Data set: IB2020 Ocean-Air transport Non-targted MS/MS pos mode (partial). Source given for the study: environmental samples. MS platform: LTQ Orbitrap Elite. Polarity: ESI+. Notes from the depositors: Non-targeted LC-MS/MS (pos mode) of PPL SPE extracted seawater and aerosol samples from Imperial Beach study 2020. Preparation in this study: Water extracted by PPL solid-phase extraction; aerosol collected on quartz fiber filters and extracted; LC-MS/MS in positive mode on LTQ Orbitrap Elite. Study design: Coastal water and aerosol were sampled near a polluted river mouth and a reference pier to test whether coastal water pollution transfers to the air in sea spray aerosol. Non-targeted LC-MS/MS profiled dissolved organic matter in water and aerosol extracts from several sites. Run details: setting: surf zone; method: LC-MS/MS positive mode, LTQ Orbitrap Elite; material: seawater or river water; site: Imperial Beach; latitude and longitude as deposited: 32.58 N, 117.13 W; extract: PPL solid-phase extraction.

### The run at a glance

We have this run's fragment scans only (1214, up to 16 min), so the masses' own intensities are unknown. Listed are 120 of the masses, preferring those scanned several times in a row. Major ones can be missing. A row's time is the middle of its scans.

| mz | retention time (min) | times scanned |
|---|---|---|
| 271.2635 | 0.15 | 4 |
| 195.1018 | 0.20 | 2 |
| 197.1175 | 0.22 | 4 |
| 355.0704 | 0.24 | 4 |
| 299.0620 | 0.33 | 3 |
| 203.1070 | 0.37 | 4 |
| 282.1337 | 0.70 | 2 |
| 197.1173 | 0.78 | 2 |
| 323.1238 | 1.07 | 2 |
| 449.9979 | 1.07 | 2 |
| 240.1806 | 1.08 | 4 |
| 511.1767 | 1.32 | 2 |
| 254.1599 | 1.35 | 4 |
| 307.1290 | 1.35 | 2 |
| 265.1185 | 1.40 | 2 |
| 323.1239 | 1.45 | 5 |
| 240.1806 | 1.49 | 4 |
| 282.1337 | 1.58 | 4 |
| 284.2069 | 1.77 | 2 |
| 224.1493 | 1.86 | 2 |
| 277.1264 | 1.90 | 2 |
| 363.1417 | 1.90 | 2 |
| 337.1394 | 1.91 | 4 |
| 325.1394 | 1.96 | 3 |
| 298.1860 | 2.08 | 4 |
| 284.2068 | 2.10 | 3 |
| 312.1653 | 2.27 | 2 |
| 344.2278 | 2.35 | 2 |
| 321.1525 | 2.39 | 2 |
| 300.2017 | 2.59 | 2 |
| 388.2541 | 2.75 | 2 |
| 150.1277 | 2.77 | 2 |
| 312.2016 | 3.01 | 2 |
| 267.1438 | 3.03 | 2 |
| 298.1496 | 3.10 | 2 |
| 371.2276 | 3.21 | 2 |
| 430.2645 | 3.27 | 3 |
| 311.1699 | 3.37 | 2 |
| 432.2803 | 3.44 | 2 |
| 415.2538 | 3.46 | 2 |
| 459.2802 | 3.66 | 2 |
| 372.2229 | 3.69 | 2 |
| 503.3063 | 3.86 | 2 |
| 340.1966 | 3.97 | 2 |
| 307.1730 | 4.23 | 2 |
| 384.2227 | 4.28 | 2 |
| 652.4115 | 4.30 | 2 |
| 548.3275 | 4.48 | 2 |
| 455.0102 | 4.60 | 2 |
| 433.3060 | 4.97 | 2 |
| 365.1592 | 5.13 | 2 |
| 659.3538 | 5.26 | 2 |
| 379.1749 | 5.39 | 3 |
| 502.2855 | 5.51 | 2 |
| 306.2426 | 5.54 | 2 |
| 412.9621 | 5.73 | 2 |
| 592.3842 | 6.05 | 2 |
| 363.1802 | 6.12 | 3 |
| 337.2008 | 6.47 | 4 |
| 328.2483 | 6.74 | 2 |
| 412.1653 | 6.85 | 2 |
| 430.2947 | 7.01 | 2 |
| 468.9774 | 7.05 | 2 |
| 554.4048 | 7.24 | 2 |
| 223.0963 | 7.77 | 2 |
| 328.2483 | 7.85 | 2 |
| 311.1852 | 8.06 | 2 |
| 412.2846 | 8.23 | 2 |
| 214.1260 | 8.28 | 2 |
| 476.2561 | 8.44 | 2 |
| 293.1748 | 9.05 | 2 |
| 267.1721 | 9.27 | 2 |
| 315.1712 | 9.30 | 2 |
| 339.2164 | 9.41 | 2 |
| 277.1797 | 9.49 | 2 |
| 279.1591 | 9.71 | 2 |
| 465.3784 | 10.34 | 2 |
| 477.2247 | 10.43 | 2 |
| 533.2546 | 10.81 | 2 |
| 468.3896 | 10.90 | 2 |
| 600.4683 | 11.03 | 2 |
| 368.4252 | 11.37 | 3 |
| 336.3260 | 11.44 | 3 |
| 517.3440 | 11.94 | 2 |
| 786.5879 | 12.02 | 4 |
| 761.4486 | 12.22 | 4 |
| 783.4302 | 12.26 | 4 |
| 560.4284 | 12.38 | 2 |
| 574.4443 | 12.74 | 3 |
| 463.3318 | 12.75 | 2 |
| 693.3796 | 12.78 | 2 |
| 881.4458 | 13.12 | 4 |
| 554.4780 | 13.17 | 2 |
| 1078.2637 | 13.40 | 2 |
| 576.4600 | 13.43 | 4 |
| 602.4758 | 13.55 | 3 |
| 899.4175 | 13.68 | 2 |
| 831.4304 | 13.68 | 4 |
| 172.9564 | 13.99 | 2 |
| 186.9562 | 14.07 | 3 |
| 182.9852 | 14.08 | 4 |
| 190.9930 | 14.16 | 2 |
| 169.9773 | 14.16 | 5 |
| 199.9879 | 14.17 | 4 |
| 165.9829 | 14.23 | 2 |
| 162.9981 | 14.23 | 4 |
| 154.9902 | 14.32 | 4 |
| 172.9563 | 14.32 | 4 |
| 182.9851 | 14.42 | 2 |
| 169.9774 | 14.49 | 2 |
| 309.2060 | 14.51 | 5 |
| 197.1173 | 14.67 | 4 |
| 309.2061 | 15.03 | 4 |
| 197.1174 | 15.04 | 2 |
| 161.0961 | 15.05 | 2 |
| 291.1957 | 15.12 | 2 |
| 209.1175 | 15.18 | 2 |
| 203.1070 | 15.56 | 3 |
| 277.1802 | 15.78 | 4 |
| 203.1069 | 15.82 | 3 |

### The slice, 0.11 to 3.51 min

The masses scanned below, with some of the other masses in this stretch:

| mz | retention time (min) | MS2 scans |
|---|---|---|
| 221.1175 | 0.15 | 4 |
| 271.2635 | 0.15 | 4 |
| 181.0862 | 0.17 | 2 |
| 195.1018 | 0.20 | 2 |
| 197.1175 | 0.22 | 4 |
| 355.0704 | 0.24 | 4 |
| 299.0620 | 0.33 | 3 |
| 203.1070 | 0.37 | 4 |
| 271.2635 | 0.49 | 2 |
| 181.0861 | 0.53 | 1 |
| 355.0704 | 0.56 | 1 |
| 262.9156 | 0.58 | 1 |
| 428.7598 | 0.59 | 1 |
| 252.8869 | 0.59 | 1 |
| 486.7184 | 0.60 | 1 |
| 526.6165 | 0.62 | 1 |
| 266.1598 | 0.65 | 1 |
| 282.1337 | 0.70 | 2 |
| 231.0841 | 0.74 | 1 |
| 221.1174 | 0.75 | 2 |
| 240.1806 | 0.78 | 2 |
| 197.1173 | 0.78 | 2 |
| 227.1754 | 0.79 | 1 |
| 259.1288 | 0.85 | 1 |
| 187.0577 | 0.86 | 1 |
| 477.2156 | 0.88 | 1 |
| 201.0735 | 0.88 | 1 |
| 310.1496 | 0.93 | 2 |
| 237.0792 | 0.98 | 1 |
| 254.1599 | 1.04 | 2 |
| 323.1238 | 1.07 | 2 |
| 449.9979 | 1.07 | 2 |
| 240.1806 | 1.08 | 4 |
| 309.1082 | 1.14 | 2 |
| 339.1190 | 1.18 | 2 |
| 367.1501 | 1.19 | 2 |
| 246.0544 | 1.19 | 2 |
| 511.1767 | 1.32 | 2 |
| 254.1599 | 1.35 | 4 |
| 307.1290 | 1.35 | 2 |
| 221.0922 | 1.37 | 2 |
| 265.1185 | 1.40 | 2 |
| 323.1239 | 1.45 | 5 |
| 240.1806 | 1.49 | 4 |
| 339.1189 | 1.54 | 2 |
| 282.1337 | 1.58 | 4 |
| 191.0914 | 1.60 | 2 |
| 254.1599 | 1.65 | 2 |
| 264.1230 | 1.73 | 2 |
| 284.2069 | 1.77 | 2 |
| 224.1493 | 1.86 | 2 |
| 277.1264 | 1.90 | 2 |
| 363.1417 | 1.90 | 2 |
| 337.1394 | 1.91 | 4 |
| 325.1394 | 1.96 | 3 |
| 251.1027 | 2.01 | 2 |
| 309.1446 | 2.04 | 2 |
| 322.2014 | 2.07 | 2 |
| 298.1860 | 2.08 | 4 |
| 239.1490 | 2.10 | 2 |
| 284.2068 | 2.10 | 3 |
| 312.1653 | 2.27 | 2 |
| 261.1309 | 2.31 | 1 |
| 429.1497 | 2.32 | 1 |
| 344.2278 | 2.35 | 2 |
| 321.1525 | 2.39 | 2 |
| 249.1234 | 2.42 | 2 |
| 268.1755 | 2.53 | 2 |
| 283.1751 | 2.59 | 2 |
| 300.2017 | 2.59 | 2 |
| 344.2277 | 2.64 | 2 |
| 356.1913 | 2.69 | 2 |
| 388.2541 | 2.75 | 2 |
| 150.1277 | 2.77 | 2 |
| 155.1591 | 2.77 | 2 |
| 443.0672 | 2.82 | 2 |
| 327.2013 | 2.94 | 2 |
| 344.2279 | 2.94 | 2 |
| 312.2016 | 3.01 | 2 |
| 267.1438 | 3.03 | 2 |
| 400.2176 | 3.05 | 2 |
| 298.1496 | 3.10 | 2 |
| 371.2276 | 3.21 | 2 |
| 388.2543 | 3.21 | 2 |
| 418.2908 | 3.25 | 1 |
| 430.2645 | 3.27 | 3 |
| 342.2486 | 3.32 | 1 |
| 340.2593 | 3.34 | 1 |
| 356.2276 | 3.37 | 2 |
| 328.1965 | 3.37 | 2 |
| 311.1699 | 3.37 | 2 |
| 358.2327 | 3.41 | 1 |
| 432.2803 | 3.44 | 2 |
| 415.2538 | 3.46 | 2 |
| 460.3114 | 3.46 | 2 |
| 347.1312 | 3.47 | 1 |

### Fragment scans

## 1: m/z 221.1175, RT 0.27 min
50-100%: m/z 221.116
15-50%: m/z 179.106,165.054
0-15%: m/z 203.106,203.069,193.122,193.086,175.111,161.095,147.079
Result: Mass differences fit H2O to 203.106, C2H2O to 179.106, CH2O2 to 175.111, C4H8 to 165.054. C13H17O3+; most likely C13H16O3 as [M+H]+. No structure assigned.

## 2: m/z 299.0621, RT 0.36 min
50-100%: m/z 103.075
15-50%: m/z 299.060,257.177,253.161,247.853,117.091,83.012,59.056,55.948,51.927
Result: Likely inorganic or metal-containing ion. A better scan would help confirm this.

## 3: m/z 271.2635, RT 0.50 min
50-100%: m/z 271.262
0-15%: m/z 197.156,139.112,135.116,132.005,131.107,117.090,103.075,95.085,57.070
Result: C17H35O2+; most likely C17H34O2 as [M+H]+. No structure assigned.
Ranked candidates for C17H34O2 [M+H]+: Methyl hexadecanoate, CCCCCCCCCCCCCCCC(=O)OC 0.43 | other 0.57

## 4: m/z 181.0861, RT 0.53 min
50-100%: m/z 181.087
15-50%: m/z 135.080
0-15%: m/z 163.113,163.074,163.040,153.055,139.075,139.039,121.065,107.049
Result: Mass differences fit H2O to 163.074, C2H4 to 153.055, CH2O2 to 135.080, C2H4O2 to 121.065. C10H13O3+; most likely C10H12O3 as [M+H]+. No structure assigned.
Ranked candidates for C10H12O3 [M+H]+: COc1ccc(CCC(=O)O)cc1 0.11 | other 0.89

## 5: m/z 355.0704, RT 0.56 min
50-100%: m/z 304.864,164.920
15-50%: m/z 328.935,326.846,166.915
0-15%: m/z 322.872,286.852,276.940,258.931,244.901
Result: Likely inorganic or metal-containing ion.

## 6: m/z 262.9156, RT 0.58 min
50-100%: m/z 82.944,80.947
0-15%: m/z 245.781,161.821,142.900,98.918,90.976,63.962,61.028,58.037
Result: Likely inorganic or metal-containing ion.

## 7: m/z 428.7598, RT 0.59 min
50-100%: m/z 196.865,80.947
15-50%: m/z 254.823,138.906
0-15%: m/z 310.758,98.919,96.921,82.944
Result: Likely inorganic or metal-containing ion.

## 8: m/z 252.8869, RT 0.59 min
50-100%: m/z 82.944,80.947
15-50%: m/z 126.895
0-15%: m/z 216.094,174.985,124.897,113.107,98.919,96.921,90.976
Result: Likely inorganic or metal-containing ion.

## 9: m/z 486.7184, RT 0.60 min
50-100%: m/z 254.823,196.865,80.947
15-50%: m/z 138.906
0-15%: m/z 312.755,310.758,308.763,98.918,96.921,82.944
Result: Likely inorganic or metal-containing ion.

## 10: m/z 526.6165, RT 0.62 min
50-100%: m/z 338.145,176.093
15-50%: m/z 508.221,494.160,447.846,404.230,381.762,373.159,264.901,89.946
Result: Likely inorganic or metal-containing ion. A better scan would help confirm this.

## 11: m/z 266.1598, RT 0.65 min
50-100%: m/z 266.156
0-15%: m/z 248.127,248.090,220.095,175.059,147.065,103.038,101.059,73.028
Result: Fragments with one fitting formula: 147.065 C6H11O4+, 103.038 C4H7O3+, 101.059 C5H9O2+, 73.028 C3H5O2+. No formula scored well. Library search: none.

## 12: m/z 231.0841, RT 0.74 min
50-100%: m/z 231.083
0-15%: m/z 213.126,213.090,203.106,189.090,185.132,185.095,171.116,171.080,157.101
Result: Fragments with one fitting formula: 171.116 C13H15+, 157.101 C12H13+. No formula scored well. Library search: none.

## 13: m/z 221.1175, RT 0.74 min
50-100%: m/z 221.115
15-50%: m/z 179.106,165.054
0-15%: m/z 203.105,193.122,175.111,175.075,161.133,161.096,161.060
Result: Mass differences fit C2H2O to 179.106, CH2O2 to 175.111, C4H8 to 165.054, C2H4O2 to 161.096. C13H17O3+; most likely C13H16O3 as [M+H]+. No structure assigned.

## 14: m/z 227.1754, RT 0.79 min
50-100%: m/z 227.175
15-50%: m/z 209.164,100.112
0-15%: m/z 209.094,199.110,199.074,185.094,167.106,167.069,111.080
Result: Mass differences fit H2O to 209.164. C12H23N2O2+; most likely C12H22N2O2 as [M+H]+. No structure assigned.
Ranked candidates for C12H22N2O2 [M+H]+: 1,8-diazacyclotetradecane-2,7-dione, O=C1CCCCC(=O)NCCCCCCN1 0.36 | other 0.64

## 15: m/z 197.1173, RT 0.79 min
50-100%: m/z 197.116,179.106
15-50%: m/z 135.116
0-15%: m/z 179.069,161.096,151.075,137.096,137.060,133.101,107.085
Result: Mass differences fit H2O to 179.106, 2 H2O to 161.096, C2H6O to 151.075, C2H4O2 to 137.096. Tentatively Loliolide, CC1(C)CC(O)CC2(C)OC(=O)C=C12 (C11H16O3, [M+H]+).
Ranked candidates for C11H16O3 [M+H]+: Loliolide, CC1(C)CC(O)CC2(C)OC(=O)C=C12 0.60 | other 0.40

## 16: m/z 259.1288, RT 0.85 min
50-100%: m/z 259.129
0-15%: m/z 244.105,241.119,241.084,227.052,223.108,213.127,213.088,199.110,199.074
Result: Composition C11H19N2O5+; not identified further. A better scan would help confirm this.

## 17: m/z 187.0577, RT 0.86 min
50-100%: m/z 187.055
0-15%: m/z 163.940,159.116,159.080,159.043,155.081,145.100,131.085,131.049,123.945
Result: Likely inorganic or metal-containing ion. A better scan would help confirm this.

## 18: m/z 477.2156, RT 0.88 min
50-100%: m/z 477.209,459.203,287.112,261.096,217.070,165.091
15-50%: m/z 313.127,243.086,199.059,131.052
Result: Mass differences fit H2O to 459.203. Fragments with one fitting formula: 165.091 C10H13O2+. Tentative formulas, best first: C22H37O9S+ 0.26. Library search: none.

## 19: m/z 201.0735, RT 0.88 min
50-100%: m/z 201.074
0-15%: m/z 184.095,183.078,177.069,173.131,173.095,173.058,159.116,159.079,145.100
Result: No formula scored well. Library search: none.

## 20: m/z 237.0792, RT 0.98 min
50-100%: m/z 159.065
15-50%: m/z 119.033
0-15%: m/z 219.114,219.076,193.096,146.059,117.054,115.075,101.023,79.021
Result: Fragments with one fitting formula: 159.065 C7H11O4+, 119.033 C4H7O4+, 101.023 C4H5O3+. Tentative formulas, best first: C9H17O5S+ 0.56. If right, neutral C9H16O5S, [M+H]+. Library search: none.

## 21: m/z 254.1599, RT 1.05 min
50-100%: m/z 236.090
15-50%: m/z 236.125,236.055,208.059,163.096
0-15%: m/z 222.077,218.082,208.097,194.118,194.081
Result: Mass differences fit C3H9NO2 to 163.096. Fragments with one fitting formula: 163.096 C7H15O4+. No formula scored well. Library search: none.

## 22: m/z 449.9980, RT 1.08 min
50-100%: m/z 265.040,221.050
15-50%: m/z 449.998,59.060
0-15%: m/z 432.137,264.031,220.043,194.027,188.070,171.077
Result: Fragments with one fitting formula: 59.060 C2H7N2+. Tentative formulas, best first: C18H13ClN3O5S2+ 0.14. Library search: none.

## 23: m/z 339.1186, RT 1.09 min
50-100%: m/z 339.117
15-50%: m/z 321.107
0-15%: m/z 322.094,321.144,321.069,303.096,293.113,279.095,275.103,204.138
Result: Mass differences fit H2O to 321.107, 2 H2O to 303.096, CH2O2 to 293.113, CH2O2 + H2O to 275.103. C15H19N2O7+; most likely C15H18N2O7 as [M+H]+. No structure assigned.

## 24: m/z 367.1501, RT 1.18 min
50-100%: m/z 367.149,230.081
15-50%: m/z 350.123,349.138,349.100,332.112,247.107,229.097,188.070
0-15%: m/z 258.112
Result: Mass differences fit NH3 to 350.123, H2O to 349.138, H2O + NH3 to 332.112. Tentatively Tryptophan 2-C-mannoside, NC(Cc1c(C2OC(CO)C(O)C(O)C2O)[nH]c2ccccc12)C(=O)O (C17H22N2O7, [M+H]+).
Ranked candidates for C17H22N2O7 [M+H]+: Tryptophan 2-C-mannoside, NC(Cc1c(C2OC(CO)C(O)C(O)C2O)[nH]c2ccccc12)C(=O)O 0.60 | O=C(O)C1Cc2c([nH]c3ccccc23)C(C(O)C(O)C(O)C(O)CO)N1 0.10 | 1-beta-D-Glucopyranosyl-L-tryptophan, NC(Cc1cn(C2OC(CO)C(O)C(O)C2O)c2ccccc12)C(=O)O 0.06 | other 0.24

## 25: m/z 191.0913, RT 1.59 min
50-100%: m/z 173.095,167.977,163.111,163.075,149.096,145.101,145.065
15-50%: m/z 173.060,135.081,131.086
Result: No formula scored well. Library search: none.

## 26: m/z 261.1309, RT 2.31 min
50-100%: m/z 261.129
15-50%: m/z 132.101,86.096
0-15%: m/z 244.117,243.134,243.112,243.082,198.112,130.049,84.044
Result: Fragments with one fitting formula: 132.101 C6H14NO2+, 86.096 C5H12N+, 84.044 C4H6NO+. Often a marker: 86.096 (leucine or isoleucine immonium); isomers are possible. No formula scored well. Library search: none.

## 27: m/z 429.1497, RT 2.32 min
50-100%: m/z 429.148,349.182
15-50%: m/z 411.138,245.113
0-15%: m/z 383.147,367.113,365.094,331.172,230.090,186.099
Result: Mass differences fit H2O to 411.138, HPO3 to 349.182. C14H31NaO11P+; most likely C14H31O11P as [M+Na]+. No structure assigned.
Ranked candidates for C14H31O11P [M+Na]+: O=P(O)(O)OCCOCCOCCOCCOCCOCCOCCO (in silico) 0.23 | other 0.77

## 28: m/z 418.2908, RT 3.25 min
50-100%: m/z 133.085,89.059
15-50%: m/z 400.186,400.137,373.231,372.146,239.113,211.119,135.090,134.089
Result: Fragments with one fitting formula: 133.085 C6H13O3+, 89.059 C4H9O2+. Often a marker: 133.085 (polyethylene glycol unit), 89.059 (polyethylene glycol unit); isomers are possible. No formula scored well. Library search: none.

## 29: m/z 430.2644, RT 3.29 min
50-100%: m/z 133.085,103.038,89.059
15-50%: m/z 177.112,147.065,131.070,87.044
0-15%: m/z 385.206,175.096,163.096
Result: Mass differences fit C2H7N to 385.206. Tentatively CCOC(=O)COCCOCCOCCOCCOCCOCCOCCO (C18H36O10, [M+NH4]+). Likely class: Carboxylic acids and derivatives.
Ranked candidates for C18H36O10 [M+NH4]+: CCOC(=O)COCCOCCOCCOCCOCCOCCOCCO 0.69 | COC(=O)CCOCCOCCOCCOCCOCCOCCOCCO 0.05 | other 0.26

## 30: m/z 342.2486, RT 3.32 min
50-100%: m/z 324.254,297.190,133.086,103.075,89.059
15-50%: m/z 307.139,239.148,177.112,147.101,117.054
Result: Mass differences fit C2H7N to 297.190. C15H36NO7+; most likely C15H32O7 as [M+NH4]+. No structure assigned.

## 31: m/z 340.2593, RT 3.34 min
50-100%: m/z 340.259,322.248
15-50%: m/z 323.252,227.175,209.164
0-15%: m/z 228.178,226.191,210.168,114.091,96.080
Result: Mass differences fit H2O to 322.248. [M+H]+ of C18H33N3O3, probably O=C1CCCCCNC(=O)CCCCCNC(=O)CCCCCN1. Likely class: Lactams.
Ranked candidates for C18H33N3O3 [M+H]+: O=C1CCCCCNC(=O)CCCCCNC(=O)CCCCCN1 0.75 | other 0.25

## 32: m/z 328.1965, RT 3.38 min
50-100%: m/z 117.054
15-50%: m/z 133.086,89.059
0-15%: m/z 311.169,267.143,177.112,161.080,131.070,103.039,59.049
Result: [M+NH4]+ of C13H26O8, probably COC(=O)COCCOCCOCCOCCOCCO.
Ranked candidates for C13H26O8 [M+NH4]+: COC(=O)COCCOCCOCCOCCOCCO 0.73 | other 0.27

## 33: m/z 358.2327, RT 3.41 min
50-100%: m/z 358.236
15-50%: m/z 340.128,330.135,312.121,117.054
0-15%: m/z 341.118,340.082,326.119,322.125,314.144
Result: Fragments with one fitting formula: 117.054 C5H9O3+. No formula scored well. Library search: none.

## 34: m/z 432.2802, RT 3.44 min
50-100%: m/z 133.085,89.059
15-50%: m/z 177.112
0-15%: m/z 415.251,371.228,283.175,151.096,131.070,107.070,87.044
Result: [M+NH4]+ of C18H38O10, probably Nonaethylene glycol, OCCOCCOCCOCCOCCOCCOCCOCCOCCO.
Ranked candidates for C18H38O10 [M+NH4]+: Nonaethylene glycol, OCCOCCOCCOCCOCCOCCOCCOCCOCCO 0.87 | other 0.13

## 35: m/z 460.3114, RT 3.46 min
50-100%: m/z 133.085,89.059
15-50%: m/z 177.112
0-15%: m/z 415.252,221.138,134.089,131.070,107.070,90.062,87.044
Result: Tentatively PEG-10EO, CCOCCOCCOCCOCCOCCOCCOCCOCCOCCO (C20H42O10, [M+NH4]+). Likely class: Organooxygen compounds.
Ranked candidates for C20H42O10 [M+NH4]+: PEG-10EO, CCOCCOCCOCCOCCOCCOCCOCCOCCOCCO 0.55 | other 0.45

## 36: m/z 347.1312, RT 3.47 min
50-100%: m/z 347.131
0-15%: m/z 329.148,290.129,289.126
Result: Best ion formula, uncertain: C13H24NaO9+.

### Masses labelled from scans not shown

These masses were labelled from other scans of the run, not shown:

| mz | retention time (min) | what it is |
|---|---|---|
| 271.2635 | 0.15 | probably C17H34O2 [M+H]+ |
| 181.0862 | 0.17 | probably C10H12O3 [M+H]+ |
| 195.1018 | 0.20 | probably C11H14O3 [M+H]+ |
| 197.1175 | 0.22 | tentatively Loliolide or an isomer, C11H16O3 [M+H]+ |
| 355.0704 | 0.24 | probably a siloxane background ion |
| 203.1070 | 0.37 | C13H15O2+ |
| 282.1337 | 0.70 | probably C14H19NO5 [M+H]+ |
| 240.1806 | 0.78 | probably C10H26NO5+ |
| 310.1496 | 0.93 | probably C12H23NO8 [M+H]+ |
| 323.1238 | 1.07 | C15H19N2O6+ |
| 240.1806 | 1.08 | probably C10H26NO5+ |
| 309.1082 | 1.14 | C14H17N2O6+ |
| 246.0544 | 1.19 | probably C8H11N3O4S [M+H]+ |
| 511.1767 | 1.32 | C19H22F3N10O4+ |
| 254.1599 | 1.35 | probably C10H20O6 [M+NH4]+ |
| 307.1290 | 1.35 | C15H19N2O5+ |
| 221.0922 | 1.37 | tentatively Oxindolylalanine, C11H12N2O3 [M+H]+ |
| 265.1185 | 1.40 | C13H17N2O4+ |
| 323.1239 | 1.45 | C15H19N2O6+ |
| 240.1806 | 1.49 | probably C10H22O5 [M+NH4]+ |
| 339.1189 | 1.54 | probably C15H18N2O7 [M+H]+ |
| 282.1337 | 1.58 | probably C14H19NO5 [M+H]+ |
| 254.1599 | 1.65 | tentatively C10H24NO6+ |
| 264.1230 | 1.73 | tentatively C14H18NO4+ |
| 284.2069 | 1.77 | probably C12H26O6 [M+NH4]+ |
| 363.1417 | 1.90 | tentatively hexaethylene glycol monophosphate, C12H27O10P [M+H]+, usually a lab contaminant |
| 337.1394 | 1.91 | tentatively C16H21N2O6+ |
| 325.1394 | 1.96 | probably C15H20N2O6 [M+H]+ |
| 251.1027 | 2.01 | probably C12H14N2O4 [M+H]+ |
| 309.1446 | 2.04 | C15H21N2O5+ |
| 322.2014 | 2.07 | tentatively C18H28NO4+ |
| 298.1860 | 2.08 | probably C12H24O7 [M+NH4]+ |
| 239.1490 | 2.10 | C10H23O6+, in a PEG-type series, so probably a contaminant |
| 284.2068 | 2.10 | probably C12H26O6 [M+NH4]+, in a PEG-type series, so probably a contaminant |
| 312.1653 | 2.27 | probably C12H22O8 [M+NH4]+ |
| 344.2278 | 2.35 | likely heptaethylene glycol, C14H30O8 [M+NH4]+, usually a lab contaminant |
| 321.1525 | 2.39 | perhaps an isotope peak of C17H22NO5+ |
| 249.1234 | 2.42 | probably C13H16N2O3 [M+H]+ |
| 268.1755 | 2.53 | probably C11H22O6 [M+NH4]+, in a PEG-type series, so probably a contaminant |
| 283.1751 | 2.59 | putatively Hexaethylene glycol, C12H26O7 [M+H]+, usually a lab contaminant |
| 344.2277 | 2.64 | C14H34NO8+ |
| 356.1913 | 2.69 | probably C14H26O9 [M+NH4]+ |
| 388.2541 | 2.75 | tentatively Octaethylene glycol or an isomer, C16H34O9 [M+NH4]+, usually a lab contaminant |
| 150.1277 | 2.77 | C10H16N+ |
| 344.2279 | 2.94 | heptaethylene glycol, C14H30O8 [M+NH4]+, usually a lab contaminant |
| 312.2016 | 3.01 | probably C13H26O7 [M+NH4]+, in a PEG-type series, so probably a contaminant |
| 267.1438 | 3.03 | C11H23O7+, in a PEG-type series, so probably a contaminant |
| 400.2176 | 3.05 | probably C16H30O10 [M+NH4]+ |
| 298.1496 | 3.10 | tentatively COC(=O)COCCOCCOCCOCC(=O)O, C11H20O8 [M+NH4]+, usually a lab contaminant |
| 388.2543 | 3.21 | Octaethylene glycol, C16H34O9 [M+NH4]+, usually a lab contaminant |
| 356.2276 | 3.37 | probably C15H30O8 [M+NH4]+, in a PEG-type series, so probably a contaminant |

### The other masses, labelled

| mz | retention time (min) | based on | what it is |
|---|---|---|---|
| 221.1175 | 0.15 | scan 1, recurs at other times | probably C13H16O3 [M+H]+ (perhaps background, or a peak's tail) |
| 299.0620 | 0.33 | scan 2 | probably an inorganic or metal-containing ion |
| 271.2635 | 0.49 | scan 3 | probably C17H34O2 [M+H]+ |
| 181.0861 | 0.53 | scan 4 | probably C10H12O3 [M+H]+ |
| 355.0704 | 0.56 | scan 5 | probably an inorganic or metal-containing ion |
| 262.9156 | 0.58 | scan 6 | probably an inorganic or metal-containing ion |
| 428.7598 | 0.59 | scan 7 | probably an inorganic or metal-containing ion |
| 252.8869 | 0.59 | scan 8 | probably an inorganic or metal-containing ion |
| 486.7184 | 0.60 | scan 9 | probably an inorganic or metal-containing ion |
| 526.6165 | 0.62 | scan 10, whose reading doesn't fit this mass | not assigned |
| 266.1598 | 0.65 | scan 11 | not assigned |
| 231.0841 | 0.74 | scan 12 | not assigned |
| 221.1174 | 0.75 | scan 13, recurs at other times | probably C13H16O3 [M+H]+ (perhaps background, or a peak's tail) |
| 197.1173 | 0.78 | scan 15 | tentatively Loliolide, C11H16O3 [M+H]+ |
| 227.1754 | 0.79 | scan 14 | probably C12H22N2O2 [M+H]+ |
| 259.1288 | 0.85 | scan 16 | probably C11H19N2O5+ |
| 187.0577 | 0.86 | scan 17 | probably an inorganic or metal-containing ion |
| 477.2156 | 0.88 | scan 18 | not assigned |
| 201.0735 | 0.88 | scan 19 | not assigned |
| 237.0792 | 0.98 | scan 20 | not assigned |
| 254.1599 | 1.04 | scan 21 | not assigned |
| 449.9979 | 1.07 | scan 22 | not assigned |
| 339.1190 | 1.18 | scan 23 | probably C15H18N2O7 [M+H]+ |
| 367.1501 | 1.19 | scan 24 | tentatively Tryptophan 2-C-mannoside, C17H22N2O7 [M+H]+ |
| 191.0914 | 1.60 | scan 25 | not assigned |
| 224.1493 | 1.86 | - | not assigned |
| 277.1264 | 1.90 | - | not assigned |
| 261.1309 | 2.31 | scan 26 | not assigned |
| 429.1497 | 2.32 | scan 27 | probably C14H31O11P [M+Na]+ |
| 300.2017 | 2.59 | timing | probably [M+NH4]+ of the molecule that gives 283.1751 (putatively Hexaethylene glycol), usually a lab contaminant |
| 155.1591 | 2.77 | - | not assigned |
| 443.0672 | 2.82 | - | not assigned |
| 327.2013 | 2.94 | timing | probably [M+H]+ of the molecule that gives 344.2279 (heptaethylene glycol), usually a lab contaminant |
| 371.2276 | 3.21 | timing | probably [M+H]+ of the molecule that gives 388.2543 (Octaethylene glycol), usually a lab contaminant |
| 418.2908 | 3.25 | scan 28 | not assigned |
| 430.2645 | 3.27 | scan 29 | tentatively CCOC(=O)COCCOCCOCCOCCOCCOCCOCCO, C18H36O10 [M+NH4]+, usually a lab contaminant |
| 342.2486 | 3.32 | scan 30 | probably C15H32O7 [M+NH4]+ |
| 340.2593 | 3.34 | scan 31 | likely O=C1CCCCCNC(=O)CCCCCNC(=O)CCCCCN1, C18H33N3O3 [M+H]+, usually a lab contaminant |
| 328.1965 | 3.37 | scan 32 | likely COC(=O)COCCOCCOCCOCCOCCO, C13H26O8 [M+NH4]+, usually a lab contaminant |
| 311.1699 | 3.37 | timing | probably [M+H]+ of the molecule that gives 328.1965 (likely COC(=O)COCCOCCOCCOCCOCCO), usually a lab contaminant |
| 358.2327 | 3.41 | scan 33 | not assigned |
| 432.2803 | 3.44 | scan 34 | likely Nonaethylene glycol, C18H38O10 [M+NH4]+, usually a lab contaminant |
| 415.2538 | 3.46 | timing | probably [M+H]+ of the molecule that gives 432.2803 (likely Nonaethylene glycol), usually a lab contaminant |
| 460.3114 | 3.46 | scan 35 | tentatively PEG-10EO, C20H42O10 [M+NH4]+, usually a lab contaminant |
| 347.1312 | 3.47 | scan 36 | tentatively C13H24NaO9+ |

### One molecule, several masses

- At 2.59 min, 2 masses probably come from one molecule, putatively Hexaethylene glycol (C12H26O7), usually a lab contaminant: 283.1751 [M+H]+ and 300.2017 [M+NH4]+.
- At 2.94 min, 2 masses probably come from one molecule, heptaethylene glycol (C14H30O8), usually a lab contaminant: 344.2279 [M+NH4]+ and 327.2013 [M+H]+.
- At 3.21 min, 2 masses probably come from one molecule, Octaethylene glycol (C16H34O9), usually a lab contaminant: 388.2543 [M+NH4]+ and 371.2276 [M+H]+.
- At 3.37 min, 2 masses probably come from one molecule, likely COC(=O)COCCOCCOCCOCCOCCO (C13H26O8), usually a lab contaminant: 328.1965 [M+NH4]+ and 311.1699 [M+H]+.
- At 3.44 min, 2 masses probably come from one molecule, likely Nonaethylene glycol (C18H38O10), usually a lab contaminant: 432.2803 [M+NH4]+ and 415.2538 [M+H]+.